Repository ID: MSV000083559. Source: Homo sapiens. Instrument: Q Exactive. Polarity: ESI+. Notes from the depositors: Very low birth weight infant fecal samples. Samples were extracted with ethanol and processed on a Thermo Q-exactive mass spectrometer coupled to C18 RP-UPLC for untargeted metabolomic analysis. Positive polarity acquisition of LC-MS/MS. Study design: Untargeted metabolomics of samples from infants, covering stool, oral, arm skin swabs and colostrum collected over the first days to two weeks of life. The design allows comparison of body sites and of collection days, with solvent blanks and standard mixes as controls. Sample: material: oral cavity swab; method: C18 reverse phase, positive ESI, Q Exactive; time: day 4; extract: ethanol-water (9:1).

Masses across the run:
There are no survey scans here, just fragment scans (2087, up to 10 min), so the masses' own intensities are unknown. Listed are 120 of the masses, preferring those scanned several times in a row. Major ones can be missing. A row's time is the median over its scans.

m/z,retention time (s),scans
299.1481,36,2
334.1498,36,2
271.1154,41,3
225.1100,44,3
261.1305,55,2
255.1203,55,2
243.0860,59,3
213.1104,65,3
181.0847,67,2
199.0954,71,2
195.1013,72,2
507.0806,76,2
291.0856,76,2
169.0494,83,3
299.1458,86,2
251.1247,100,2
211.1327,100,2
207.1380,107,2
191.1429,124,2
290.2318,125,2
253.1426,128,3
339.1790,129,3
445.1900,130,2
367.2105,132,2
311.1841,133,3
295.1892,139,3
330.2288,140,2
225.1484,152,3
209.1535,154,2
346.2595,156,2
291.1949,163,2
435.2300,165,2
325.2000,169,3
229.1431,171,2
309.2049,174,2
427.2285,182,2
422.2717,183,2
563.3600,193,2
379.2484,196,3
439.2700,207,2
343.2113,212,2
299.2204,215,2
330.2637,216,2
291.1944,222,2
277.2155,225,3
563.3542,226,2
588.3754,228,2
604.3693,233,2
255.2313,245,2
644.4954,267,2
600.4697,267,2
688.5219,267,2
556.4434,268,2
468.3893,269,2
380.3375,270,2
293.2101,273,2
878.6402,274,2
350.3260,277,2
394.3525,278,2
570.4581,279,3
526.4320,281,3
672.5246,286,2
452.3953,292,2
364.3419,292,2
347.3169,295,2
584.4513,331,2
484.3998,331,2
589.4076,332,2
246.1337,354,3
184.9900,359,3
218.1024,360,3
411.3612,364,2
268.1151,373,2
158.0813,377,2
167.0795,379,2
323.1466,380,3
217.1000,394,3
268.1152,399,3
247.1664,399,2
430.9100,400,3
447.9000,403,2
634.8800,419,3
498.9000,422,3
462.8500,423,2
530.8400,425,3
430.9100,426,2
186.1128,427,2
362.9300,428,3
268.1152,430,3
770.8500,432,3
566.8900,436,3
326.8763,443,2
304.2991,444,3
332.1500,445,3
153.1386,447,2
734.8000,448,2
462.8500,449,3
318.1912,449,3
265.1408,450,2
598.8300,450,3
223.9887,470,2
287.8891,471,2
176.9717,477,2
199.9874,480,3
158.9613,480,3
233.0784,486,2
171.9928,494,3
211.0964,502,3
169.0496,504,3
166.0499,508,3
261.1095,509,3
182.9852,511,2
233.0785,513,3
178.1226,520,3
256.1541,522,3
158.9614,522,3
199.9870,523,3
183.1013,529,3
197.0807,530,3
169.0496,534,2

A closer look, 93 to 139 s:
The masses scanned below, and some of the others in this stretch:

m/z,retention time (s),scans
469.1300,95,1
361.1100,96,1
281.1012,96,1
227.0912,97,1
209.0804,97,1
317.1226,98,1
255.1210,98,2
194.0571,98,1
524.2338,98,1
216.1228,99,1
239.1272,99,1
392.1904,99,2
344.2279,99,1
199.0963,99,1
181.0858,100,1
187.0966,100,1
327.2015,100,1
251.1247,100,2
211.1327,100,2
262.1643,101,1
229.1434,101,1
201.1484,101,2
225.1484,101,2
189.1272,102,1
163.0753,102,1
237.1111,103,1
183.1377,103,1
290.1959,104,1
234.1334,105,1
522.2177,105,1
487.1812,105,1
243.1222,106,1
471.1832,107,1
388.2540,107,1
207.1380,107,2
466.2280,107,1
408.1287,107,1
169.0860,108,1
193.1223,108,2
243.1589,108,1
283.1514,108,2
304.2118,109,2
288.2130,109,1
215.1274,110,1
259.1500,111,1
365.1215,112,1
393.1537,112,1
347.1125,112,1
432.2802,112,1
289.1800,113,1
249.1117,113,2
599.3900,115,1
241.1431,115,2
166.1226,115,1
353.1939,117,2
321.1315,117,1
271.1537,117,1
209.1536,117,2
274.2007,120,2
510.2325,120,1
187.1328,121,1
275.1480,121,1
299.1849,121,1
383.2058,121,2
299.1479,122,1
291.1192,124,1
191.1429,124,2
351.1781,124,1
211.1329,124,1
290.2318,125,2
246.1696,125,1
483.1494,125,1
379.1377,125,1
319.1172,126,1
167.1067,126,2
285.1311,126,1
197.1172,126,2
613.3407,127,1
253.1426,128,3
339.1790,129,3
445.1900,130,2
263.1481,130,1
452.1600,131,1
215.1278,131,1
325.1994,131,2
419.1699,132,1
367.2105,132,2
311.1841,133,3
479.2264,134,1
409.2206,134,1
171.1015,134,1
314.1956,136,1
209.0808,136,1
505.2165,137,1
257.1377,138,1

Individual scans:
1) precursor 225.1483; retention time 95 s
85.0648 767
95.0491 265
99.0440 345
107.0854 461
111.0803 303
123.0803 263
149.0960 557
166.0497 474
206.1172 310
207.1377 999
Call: Ion formula C13H21O3+; adduct and structure open.
Peaks:
207.1377: C13H19O2+ (H2O lost)
149.0960: C10H13O+ (C3H8O2 lost)
111.0803: C7H11O+
107.0854: C8H11+
99.0440: C5H7O2+
95.0491: C6H7O+
85.0648: C5H9O+

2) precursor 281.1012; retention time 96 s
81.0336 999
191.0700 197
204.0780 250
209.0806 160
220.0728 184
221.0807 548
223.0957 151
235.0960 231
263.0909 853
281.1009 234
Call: Ion formula C14H17O6+; adduct and structure open.
Peaks:
281.1009: precursor
263.0909: C14H15O5+ (H2O lost)
235.0960: C13H15O4+ (CH2O2 lost)
223.0957: C12H15O4+ (C2H2O2 lost)
221.0807: C12H13O4+ (C2H4O2 lost)
220.0728: C12H12O4+•
209.0806: C11H13O4+ (C3H4O2 lost)
204.0780: C12H12O3+•
191.0700: C11H11O3+ (C3H6O3 lost)
81.0336: C5H5O+

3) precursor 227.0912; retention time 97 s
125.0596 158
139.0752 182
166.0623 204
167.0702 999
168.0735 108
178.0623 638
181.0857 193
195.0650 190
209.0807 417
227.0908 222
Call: Ion formula C11H15O5+; adduct and structure open.
Peaks:
227.0908: precursor
209.0807: C11H13O4+ (H2O lost)
195.0650: C10H11O4+ (CH4O lost)
181.0857: C10H13O3+ (CH2O2 lost)
178.0623: C10H10O3+•
167.0702: C9H11O3+ (C2H4O2 lost)
166.0623: C9H10O3+•
139.0752: C8H11O2+ (C3H4O3 lost)
125.0596: C7H9O2+

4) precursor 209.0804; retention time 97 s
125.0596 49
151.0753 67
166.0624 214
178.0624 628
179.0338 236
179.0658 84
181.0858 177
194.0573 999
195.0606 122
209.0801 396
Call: Ion formula C11H13O4+; adduct and structure open.
Peaks:
209.0801: precursor
194.0573: C10H10O4+•
181.0858: C10H13O3+ (CO lost)
179.0338: C9H7O4+ (C2H6 lost)
178.0624: C10H10O3+•
166.0624: C9H10O3+•
151.0753: C9H11O2+ (C2H2O2 lost)
125.0596: C7H9O2+ (C4H4O2 lost)

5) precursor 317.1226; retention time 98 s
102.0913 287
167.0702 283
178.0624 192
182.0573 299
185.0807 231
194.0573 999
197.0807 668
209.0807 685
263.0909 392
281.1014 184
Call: C14H21O8+; most likely C14H20O8 as [M+H]+. No structure assigned.
Peaks:
281.1014: C14H17O6+ (2 H2O lost)
263.0909: C14H15O5+ (3 H2O lost)
209.0807: C11H13O4+
197.0807: C10H13O4+
194.0573: C10H10O4+•
185.0807: C9H13O4+
182.0573: C9H10O4+•
178.0624: C10H10O3+•
167.0702: C9H11O3+

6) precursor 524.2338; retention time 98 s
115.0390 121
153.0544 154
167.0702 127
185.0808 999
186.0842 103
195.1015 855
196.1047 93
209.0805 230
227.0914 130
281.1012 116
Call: C22H38NO13+; most likely C22H34O13 as [M+NH4]+. No structure assigned.
Peaks:
281.1012: C14H17O6+
227.0914: C11H15O5+
209.0805: C11H13O4+
195.1015: C11H15O3+
185.0808: C9H13O4+
167.0702: C9H11O3+
153.0544: C8H9O3+
115.0390: C5H7O3+

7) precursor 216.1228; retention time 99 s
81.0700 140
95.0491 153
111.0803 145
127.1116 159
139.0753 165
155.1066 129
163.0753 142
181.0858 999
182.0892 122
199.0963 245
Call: C10H18NO4+; most likely C10H14O4 as [M+NH4]+. No structure assigned.
Possible structures for C10H14O4 [M+NH4]+ (probability):
1-(2-methyl-5-oxooxolan-2-yl)pentane-1,4-dione, CC(=O)CCC(=O)C1(C)CCC(=O)O1: 15%
5-methyl-5-[(5-oxooxolan-2-yl)methyl]oxolan-2-one, CC1(CC2CCC(=O)O2)CCC(=O)O1: 3%
none of these: 82%
Peaks:
199.0963: C10H15O4+ (NH3 lost)
181.0858: C10H13O3+ (H2O + NH3 lost)
163.0753: C10H11O2+ (2 H2O + NH3 lost)
155.1066: C9H15O2+ (CH3NO2 lost)
139.0753: C8H11O2+ (C2H7NO2 lost)
127.1116: C8H15O+ (C2H3NO3 lost)
111.0803: C7H11O+
95.0491: C6H7O+
81.0700: C6H9+

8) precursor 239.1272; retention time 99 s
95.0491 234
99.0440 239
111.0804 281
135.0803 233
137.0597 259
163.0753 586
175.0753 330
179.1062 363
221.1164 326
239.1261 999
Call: Ion formula C13H19O4+; adduct and structure open.
Peaks:
239.1261: precursor
221.1164: C13H17O3+ (H2O lost)
179.1062: C11H15O2+ (C2H4O2 lost)
175.0753: C11H11O2+
163.0753: C10H11O2+ (C3H8O2 lost)
137.0597: C8H9O2+
111.0804: C7H11O+
99.0440: C5H7O2+
95.0491: C6H7O+

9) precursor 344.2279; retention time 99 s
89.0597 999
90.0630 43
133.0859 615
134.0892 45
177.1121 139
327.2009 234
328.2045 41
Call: Best structure, with high confidence: heptaethylene glycol, OCCOCCOCCOCCOCCOCCOCCO (C14H30O8, [M+NH4]+). Class: Organooxygen compounds.
Possible structures for C14H30O8 [M+NH4]+ (probability):
heptaethylene glycol, OCCOCCOCCOCCOCCOCCOCCO: 96%
none of these: 4%
Peaks:
327.2009: C14H31O8+ (NH3 lost)
177.1121: C8H17O4+ (*CCOCCOCCOCCO)
89.0597: C4H9O2+ (*CCOCCO)

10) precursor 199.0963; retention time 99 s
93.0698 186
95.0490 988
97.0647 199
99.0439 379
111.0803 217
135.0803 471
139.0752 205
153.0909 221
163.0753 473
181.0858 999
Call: Comes out with scan 7, and the two masses fit one molecule, C10H14O4, as [M+NH4]+ there and [M+H]+ here. So this ion is probably C10H15O4+.
Peaks:
181.0858: C10H13O3+ (H2O lost)
163.0753: C10H11O2+ (2 H2O lost)
153.0909: C9H13O2+ (CH2O2 lost)
139.0752: C8H11O2+ (C2H4O2 lost)
111.0803: C7H11O+ (C3H4O3 lost)
99.0439: C5H7O2+
97.0647: C6H9O+
95.0490: C6H7O+
93.0698: C7H9+

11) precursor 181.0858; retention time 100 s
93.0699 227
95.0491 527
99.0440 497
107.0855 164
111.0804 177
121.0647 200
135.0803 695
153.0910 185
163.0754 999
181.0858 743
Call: Elutes with scan 7, and the two masses fit one molecule, C10H14O4, as [M+NH4]+ there and [M+H-H2O]+ here. The ion is then C10H13O3+.
Peaks:
181.0858: precursor
163.0754: C10H11O2+ (H2O lost)
153.0910: C9H13O2+ (CO lost)
121.0647: C8H9O+ (C2H4O2 lost)
111.0804: C7H11O+ (C3H2O2 lost)
107.0855: C8H11+ (C2H2O3 lost)
99.0440: C5H7O2+ (C5H6O lost)
95.0491: C6H7O+ (C4H6O2 lost)
93.0699: C7H9+ (C3H4O3 lost)

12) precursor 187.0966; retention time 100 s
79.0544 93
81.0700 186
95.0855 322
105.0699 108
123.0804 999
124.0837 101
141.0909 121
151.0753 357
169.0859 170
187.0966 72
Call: Ion formula C9H15O4+; adduct and structure open.
Peaks:
187.0966: precursor
169.0859: C9H13O3+ (H2O lost)
151.0753: C9H11O2+ (2 H2O lost)
141.0909: C8H13O2+ (CH2O2 lost)
105.0699: C8H9+
95.0855: C7H11+ (C2H4O4 lost)
81.0700: C6H9+
79.0544: C6H7+

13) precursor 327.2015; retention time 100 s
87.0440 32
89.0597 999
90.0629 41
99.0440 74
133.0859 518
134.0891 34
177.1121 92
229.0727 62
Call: Comes out with scan 9, and the two masses fit one molecule, C14H30O8, as [M+NH4]+ there and [M+H]+ here. Best structure, with high confidence: heptaethylene glycol, OCCOCCOCCOCCOCCOCCOCCO (C14H30O8, [M+H]+). Class: Organooxygen compounds.
Possible structures for C14H30O8 [M+H]+ (probability):
heptaethylene glycol, OCCOCCOCCOCCOCCOCCOCCO: 98%
none of these: 2%
Peaks:
177.1121: C8H17O4+ (*CCOCCOCCOCCO)
99.0440: C5H7O2+
89.0597: C4H9O2+ (*CCOCCO)

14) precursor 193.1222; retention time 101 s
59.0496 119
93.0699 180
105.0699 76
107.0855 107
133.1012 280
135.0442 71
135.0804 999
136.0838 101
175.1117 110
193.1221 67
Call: Ion formula C12H17O2+; adduct and structure open.
Peaks:
193.1221: precursor
175.1117: C12H15O+ (H2O lost)
135.0442: C8H7O2+ (C4H10 lost)
107.0855: C8H11+ (C4H6O2 lost)
105.0699: C8H9+ (C4H8O2 lost)
93.0699: C7H9+
59.0496: C3H7O+

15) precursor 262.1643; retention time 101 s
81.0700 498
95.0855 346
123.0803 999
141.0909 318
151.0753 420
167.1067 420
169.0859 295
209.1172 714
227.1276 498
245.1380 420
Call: C12H24NO5+; most likely C12H20O5 as [M+NH4]+. No structure assigned.
Peaks:
245.1380: C12H21O5+ (NH3 lost)
227.1276: C12H19O4+ (H2O + NH3 lost)
209.1172: C12H17O3+ (2 H2O + NH3 lost)
169.0859: C9H13O3+
167.1067: C10H15O2+
151.0753: C9H11O2+
141.0909: C8H13O2+
95.0855: C7H11+
81.0700: C6H9+

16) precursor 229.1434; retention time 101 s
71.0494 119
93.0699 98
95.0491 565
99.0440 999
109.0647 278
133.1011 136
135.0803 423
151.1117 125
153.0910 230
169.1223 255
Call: C12H21O4+; most likely C12H20O4 as [M+H]+. No structure assigned.
Peaks:
169.1223: C10H17O2+ (C2H4O2 lost)
153.0910: C9H13O2+ (C3H8O2 lost)
151.1117: C10H15O+ (C2H6O3 lost)
109.0647: C7H9O+
99.0440: C5H7O2+
95.0491: C6H7O+
93.0699: C7H9+
71.0494: C4H7O+

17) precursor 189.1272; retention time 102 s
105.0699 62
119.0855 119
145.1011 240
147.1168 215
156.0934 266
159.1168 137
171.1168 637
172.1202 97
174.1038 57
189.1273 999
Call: Ion formula C13H17O+; adduct and structure open.
Peaks:
189.1273: precursor
171.1168: C13H15+ (H2O lost)
159.1168: C12H15+ (CH2O lost)
156.0934: C12H12+•
147.1168: C11H15+ (C2H2O lost)
145.1011: C11H13+ (C2H4O lost)
119.0855: C9H11+ (C4H6O lost)
105.0699: C8H9+ (C5H8O lost)

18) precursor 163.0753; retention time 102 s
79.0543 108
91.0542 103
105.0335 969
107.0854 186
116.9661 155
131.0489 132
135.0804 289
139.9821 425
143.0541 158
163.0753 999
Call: C10H11O2+; most likely C10H10O2 as [M+H]+. No structure assigned.
Possible structures for C10H10O2 [M+H]+ (probability):
Benzoylacetone, CC(=O)CC(=O)c1ccccc1: 25%
Allyl benzoate, C=CCOC(=O)c1ccccc1: 12%
7-methyl-7,8-dihydrochromen-2-one, CC1C=Cc2ccc(=O)oc2C1: 4%
none of these: 59%
Peaks:
163.0753: precursor
131.0489: C9H7O+ (CH4O lost)
107.0854: C8H11+ (C2O2 lost)
105.0335: C7H5O+ (C3H6O lost)
91.0542: C7H7+ (C3H4O2 lost)
79.0543: C6H7+ (C4H4O2 lost)

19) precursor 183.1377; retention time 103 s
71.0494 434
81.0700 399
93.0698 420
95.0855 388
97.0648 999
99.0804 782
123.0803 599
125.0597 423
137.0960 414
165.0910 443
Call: Ion formula C11H19O2+; adduct and structure open.
Peaks:
137.0960: C9H13O+ (C2H6O lost)
125.0597: C7H9O2+ (C4H10 lost)
99.0804: C6H11O+ (C5H8O lost)
97.0648: C6H9O+ (C5H10O lost)
95.0855: C7H11+ (C4H8O2 lost)
93.0698: C7H9+ (C4H10O2 lost)
81.0700: C6H9+
71.0494: C4H7O+

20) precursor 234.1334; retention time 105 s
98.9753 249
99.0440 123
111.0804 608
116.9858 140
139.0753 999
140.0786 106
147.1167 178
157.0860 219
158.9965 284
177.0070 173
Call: C10H20NO5+; most likely C10H16O5 as [M+NH4]+. No structure assigned.
Peaks:
157.0860: C8H13O3+ (C2H7NO2 lost)
139.0753: C8H11O2+
111.0804: C7H11O+
99.0440: C5H7O2+

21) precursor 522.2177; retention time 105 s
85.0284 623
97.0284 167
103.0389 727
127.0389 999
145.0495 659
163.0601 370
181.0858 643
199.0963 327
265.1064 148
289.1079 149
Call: C22H36NO13+; most likely C22H32O13 as [M+NH4]+. No structure assigned.
Peaks:
265.1064: C14H17O5+
199.0963: C10H15O4+
181.0858: C10H13O3+
163.0601: C6H11O5+
145.0495: C6H9O4+
127.0389: C6H7O3+
103.0389: C4H7O3+
97.0284: C5H5O2+
85.0284: C4H5O2+

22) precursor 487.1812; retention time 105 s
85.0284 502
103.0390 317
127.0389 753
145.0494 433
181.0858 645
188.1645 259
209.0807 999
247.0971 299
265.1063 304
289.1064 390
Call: Elutes with scan 21, and the two masses fit one molecule, C22H32O13, as [M+NH4]+ there and [M+H-H2O]+ here. That would make the ion C22H31O12+.
Peaks:
289.1064: C16H17O5+
265.1063: C14H17O5+
247.0971: C14H15O4+
209.0807: C11H13O4+
181.0858: C10H13O3+
145.0494: C6H9O4+
127.0389: C6H7O3+
103.0390: C4H7O3+
85.0284: C4H5O2+

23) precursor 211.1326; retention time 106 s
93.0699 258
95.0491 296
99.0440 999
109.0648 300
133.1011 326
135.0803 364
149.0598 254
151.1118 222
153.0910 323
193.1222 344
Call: Appears at about the same time as scan 16, and together they fit one molecule, C12H20O4, as [M+H]+ there and [M+H-H2O]+ here. The ion is then C12H19O3+.
Peaks:
193.1222: C12H17O2+ (H2O lost)
153.0910: C9H13O2+ (C3H6O lost)
151.1118: C10H15O+ (C2H4O2 lost)
149.0598: C9H9O2+
109.0648: C7H9O+
99.0440: C5H7O2+
95.0491: C6H7O+
93.0699: C7H9+

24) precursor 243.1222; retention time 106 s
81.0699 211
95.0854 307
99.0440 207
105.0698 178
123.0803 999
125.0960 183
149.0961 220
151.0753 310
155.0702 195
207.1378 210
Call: Ion formula C12H19O5+; adduct and structure open.
Peaks:
155.0702: C8H11O3+ (C4H8O2 lost)
151.0753: C9H11O2+ (C3H8O3 lost)
149.0961: C10H13O+ (C2H6O4 lost)
105.0698: C8H9+
99.0440: C5H7O2+
95.0854: C7H11+
81.0699: C6H9+

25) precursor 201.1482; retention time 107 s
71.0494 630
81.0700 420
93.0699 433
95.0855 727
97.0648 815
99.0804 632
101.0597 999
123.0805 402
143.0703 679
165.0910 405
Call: C11H21O3+; most likely C11H20O3 as [M+H]+. No structure assigned.
Peaks:
143.0703: C7H11O3+ (C4H10 lost)
101.0597: C5H9O2+
99.0804: C6H11O+
97.0648: C6H9O+
95.0855: C7H11+
93.0699: C7H9+
81.0700: C6H9+
71.0494: C4H7O+

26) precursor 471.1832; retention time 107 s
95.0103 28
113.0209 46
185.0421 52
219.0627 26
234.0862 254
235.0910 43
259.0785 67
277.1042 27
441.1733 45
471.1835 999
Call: C20H32NaO11+; most likely C20H32O11 as [M+Na]+. No structure assigned. Class: Benzene and substituted derivatives.
Possible structures for C20H32O11 [M+Na]+ (probability):
COc1cc(CCCO)cc(OC)c1OC(CO)COC1OC(CO)C(O)C(O)C1O (in silico): 19%
COc1cc(OC(CO)COC2OC(CO)C(O)C(O)C2O)c(OC)cc1CCCO: 13%
none of these: 68%
Peaks:
471.1835: precursor
441.1733: C19H30NaO10+ (CH2O lost)
277.1042: C13H18NaO5+
259.0785: C9H16NaO7+
234.0862: C11H15NaO4+•
219.0627: C10H12NaO4+
185.0421: C6H10NaO5+
113.0209: C3H6NaO3+
95.0103: C3H4NaO2+

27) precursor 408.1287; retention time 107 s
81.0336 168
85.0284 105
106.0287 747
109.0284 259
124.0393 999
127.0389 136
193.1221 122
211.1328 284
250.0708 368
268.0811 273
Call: C19H22NO9+; most likely C19H21NO9 as [M+H]+. No structure assigned.
Peaks:
268.0811: C12H14NO6+
250.0708: C12H12NO5+
193.1221: C12H17O2+
127.0389: C6H7O3+
124.0393: C6H6NO2+
109.0284: C6H5O2+
106.0287: C6H4NO+
85.0284: C4H5O2+
81.0336: C5H5O+

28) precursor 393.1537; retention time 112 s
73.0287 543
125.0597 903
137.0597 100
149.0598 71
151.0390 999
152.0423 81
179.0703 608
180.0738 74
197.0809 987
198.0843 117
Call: Ion formula C20H25O8+; adduct and structure open.
Peaks:
197.0809: C10H13O4+
179.0703: C10H11O3+
151.0390: C8H7O3+
149.0598: C9H9O2+
137.0597: C8H9O2+
125.0597: C7H9O2+
73.0287: C3H5O2+

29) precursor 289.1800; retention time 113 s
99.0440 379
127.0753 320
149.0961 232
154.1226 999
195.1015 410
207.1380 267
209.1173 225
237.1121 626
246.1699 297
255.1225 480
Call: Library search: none. No confident formula.

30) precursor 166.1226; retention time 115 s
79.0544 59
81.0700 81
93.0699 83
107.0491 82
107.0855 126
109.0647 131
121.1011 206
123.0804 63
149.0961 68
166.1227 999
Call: Ion formula C10H16NO+; adduct and structure open.
Peaks:
166.1227: precursor
149.0961: C10H13O+ (NH3 lost)
109.0647: C7H9O+ (C3H7N lost)
107.0855: C8H11+ (C2H5NO lost)
107.0491: C7H7O+ (C3H9N lost)
93.0699: C7H9+ (C3H7NO lost)
81.0700: C6H9+ (C4H7NO lost)
79.0544: C6H7+ (C4H9NO lost)

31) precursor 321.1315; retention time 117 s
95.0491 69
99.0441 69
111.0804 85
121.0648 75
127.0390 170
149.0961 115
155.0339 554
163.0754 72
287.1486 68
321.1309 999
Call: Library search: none. Candidate ion formulas, none certain: C17H21O6+ 0.74. Top candidate: [M+H]+ of C17H20O6. Assuming C17H21O6+: assigned product ions: 163.0754 C10H11O2+, 155.0339 C7H7O4+, 149.0961 C10H13O+, 127.0390 C6H7O3+, 121.0648 C8H9O+, 111.0804 C7H11O+, 99.0441 C5H7O2+, 95.0491 C6H7O+.

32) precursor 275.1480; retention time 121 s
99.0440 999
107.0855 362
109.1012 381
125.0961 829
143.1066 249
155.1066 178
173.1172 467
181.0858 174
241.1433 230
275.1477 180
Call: C13H23O6+; most likely C13H22O6 as [M+H]+. No structure assigned.
Peaks:
275.1477: precursor
181.0858: C10H13O3+
173.1172: C9H17O3+
155.1066: C9H15O2+
143.1066: C8H15O2+
109.1012: C8H13+
107.0855: C8H11+
99.0440: C5H7O2+

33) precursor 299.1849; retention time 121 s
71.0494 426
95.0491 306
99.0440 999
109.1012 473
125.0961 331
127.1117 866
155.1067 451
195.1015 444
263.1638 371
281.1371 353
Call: Ion formula C16H27O5+; adduct and structure open. This ion alone may not settle the call.
Peaks:
263.1638: C16H23O3+ (2 H2O lost)
195.1015: C11H15O3+
155.1067: C9H15O2+
127.1117: C8H15O+
109.1012: C8H13+
99.0440: C5H7O2+
95.0491: C6H7O+
71.0494: C4H7O+

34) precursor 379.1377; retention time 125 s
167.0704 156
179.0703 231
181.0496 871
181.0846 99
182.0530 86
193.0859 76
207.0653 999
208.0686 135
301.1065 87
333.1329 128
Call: C19H23O8+; most likely C19H22O8 as [M+H]+. No structure assigned.
Possible structures for C19H22O8 [M+H]+ (probability):
COc1cc(C(=O)C(CO)c2cc(OC)c(O)c(OC)c2)cc(OC)c1O: 19%
COc1cc(C(=O)C(CO)Oc2c(OC)cccc2OC)cc(OC)c1O: 7%
none of these: 74%
Peaks:
333.1329: C18H21O6+ (CH2O2 lost)
301.1065: C17H17O5+ (C2H6O3 lost)
207.0653: C11H11O4+
193.0859: C11H13O3+
181.0846: C10H13O3+
181.0496: C9H9O4+
179.0703: C10H11O3+
167.0704: C9H11O3+

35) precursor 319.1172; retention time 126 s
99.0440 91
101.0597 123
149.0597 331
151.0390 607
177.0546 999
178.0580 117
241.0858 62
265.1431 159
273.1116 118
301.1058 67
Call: C17H19O6+; most likely C17H18O6 as [M+H]+. No structure assigned.
Possible structures for C17H18O6 [M+H]+ (probability):
COc1cc(C(=O)C(CO)c2ccc(O)c(OC)c2)ccc1O: 41%
Erone, COc1cc(C(=O)C(CO)Oc2ccccc2OC)ccc1O: 18%
COc1ccc(C(=O)C(O)Cc2ccc(O)c(OC)c2)c(O)c1: 7%
COc1ccc(O)c(C(=O)C(CO)c2ccc(OC)c(O)c2)c1: 4%
none of these: 30%
Peaks:
301.1058: C17H17O5+ (H2O lost)
273.1116: C16H17O4+ (CH2O2 lost)
241.0858: C15H13O3+ (C2H6O3 lost)
177.0546: C10H9O3+
151.0390: C8H7O3+
149.0597: C9H9O2+
101.0597: C5H9O2+
99.0440: C5H7O2+

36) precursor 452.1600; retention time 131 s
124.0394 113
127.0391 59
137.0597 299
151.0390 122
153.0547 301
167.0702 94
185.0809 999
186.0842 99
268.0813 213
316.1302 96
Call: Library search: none. No confident formula.

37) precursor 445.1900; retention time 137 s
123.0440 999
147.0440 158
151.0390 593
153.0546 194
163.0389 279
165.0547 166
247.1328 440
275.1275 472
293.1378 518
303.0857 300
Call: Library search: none. Candidate ion formulas, none certain: C22H29N4O4S+ 0.16.

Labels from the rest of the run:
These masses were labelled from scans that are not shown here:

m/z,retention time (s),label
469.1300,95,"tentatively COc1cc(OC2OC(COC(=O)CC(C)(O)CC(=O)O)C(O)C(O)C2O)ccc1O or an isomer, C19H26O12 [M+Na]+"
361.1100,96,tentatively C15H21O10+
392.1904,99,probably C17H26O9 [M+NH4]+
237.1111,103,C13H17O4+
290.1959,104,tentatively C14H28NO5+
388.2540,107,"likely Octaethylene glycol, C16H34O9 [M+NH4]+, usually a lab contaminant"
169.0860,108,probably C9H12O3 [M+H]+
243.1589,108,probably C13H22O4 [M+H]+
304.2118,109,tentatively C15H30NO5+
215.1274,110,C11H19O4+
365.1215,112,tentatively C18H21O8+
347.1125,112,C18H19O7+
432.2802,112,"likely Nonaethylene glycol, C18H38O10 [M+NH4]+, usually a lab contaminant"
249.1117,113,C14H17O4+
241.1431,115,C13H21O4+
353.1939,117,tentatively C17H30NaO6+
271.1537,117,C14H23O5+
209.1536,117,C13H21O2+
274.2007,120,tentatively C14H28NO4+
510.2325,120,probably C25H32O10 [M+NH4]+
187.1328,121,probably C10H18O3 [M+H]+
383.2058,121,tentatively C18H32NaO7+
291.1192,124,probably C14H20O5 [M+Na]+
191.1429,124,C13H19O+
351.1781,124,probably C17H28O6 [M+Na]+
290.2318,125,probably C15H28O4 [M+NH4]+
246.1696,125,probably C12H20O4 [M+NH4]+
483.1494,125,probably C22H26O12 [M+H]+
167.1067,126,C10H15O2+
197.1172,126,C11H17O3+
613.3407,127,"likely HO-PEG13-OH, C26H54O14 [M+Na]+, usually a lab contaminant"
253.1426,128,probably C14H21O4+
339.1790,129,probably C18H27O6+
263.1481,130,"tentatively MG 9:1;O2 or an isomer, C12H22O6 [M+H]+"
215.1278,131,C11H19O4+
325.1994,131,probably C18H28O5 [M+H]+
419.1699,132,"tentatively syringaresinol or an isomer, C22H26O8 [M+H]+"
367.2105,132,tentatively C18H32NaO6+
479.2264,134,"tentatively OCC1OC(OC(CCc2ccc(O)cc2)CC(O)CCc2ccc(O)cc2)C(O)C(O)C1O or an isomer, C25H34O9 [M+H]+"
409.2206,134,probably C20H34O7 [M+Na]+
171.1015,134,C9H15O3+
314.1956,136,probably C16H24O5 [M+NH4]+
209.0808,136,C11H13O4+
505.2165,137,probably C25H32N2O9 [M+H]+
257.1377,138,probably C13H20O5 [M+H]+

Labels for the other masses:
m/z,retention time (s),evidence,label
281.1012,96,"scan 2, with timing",probably [M+H-2H2O]+ of the molecule that gives 317.1226 (C14H20O8)
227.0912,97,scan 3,C11H15O5+
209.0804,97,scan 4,C11H13O4+
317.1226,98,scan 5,probably C14H20O8 [M+H]+
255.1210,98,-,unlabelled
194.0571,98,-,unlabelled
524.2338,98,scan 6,probably C22H34O13 [M+NH4]+
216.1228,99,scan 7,probably C10H14O4 [M+NH4]+
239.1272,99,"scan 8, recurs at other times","C13H19O4+ (perhaps background, or a peak's tail)"
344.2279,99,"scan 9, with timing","probably [M+NH4]+ of the molecule that gives 327.2015 (heptaethylene glycol), usually a lab contaminant"
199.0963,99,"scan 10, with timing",probably [M+H]+ of the molecule that gives 216.1228 (C10H14O4)
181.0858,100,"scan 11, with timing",probably [M+H-H2O]+ of the molecule that gives 216.1228 (C10H14O4)
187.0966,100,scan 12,C9H15O4+
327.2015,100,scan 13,"heptaethylene glycol, C14H30O8 [M+H]+, usually a lab contaminant"
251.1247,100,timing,probably [M+Na]+ of the molecule that gives 229.1434 (C12H20O4)
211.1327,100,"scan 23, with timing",probably [M+H-H2O]+ of the molecule that gives 229.1434 (C12H20O4)
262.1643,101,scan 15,probably C12H20O5 [M+NH4]+
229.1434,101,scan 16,probably C12H20O4 [M+H]+
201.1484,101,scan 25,probably C11H20O3 [M+H]+
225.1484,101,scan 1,C13H21O3+
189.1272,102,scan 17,C13H17O+
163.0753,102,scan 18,probably C10H10O2 [M+H]+
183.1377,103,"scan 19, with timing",probably [M+H-H2O]+ of the molecule that gives 201.1484 (C11H20O3)
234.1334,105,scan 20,probably C10H16O5 [M+NH4]+
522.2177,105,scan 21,probably C22H32O13 [M+NH4]+
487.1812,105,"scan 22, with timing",probably [M+H-H2O]+ of the molecule that gives 522.2177 (C22H32O13)
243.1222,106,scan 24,C12H19O5+
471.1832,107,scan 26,probably C20H32O11 [M+Na]+
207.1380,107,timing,probably [M+H-2H2O]+ of the molecule that gives 243.1589 (C13H22O4)
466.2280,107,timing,probably [M+NH4]+ of the molecule that gives 471.1832 (C20H32O11)
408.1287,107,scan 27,probably C19H21NO9 [M+H]+
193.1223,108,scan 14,C12H17O2+
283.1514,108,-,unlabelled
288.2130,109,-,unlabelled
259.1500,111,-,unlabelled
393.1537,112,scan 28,C20H25O8+
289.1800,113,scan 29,unlabelled
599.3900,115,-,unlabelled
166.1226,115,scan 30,C10H16NO+
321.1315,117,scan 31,unlabelled
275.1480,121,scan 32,probably C13H22O6 [M+H]+
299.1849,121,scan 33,probably C16H27O5+
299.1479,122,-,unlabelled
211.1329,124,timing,probably [M+H-H2O]+ of the molecule that gives 246.1696 (C12H20O4)
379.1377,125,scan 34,probably C19H22O8 [M+H]+
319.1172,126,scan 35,probably C17H18O6 [M+H]+
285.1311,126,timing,probably [M+Na]+ of the molecule that gives 263.1481 (tentatively MG 9:1;O2 or an isomer)
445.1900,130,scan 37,unlabelled
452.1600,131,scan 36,unlabelled
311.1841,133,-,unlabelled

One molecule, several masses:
- At 98 s, 2 masses probably come from one molecule, C14H20O8: 317.1226 [M+H]+ and 281.1012 [M+H-2H2O]+.
- At 99 s, 3 masses probably come from one molecule, C10H14O4: 216.1228 [M+NH4]+, 199.0963 [M+H]+ and 181.0858 [M+H-H2O]+.
- At 100 s, 2 masses probably come from one molecule, heptaethylene glycol (C14H30O8), usually a lab contaminant: 327.2015 [M+H]+ and 344.2279 [M+NH4]+.
- At 101 s, 3 masses probably come from one molecule, C12H20O4: 229.1434 [M+H]+, 251.1247 [M+Na]+ and 211.1327 [M+H-H2O]+.
- At 101 s, 2 masses probably come from one molecule, C11H20O3: 201.1484 [M+H]+ and 183.1377 [M+H-H2O]+.
- At 105 s, 2 masses probably come from one molecule, C22H32O13: 522.2177 [M+NH4]+ and 487.1812 [M+H-H2O]+.
- At 107 s, 2 masses probably come from one molecule, C20H32O11: 471.1832 [M+Na]+ and 466.2280 [M+NH4]+.
- At 108 s, 2 masses probably come from one molecule, C13H22O4: 243.1589 [M+H]+ and 207.1380 [M+H-2H2O]+.
- At 125 s, 2 masses probably come from one molecule, C12H20O4: 246.1696 [M+NH4]+ and 211.1329 [M+H-H2O]+.
- At 130 s, 2 masses probably come from one molecule, tentatively MG 9:1;O2 or an isomer (C12H22O6): 263.1481 [M+H]+ and 285.1311 [M+Na]+.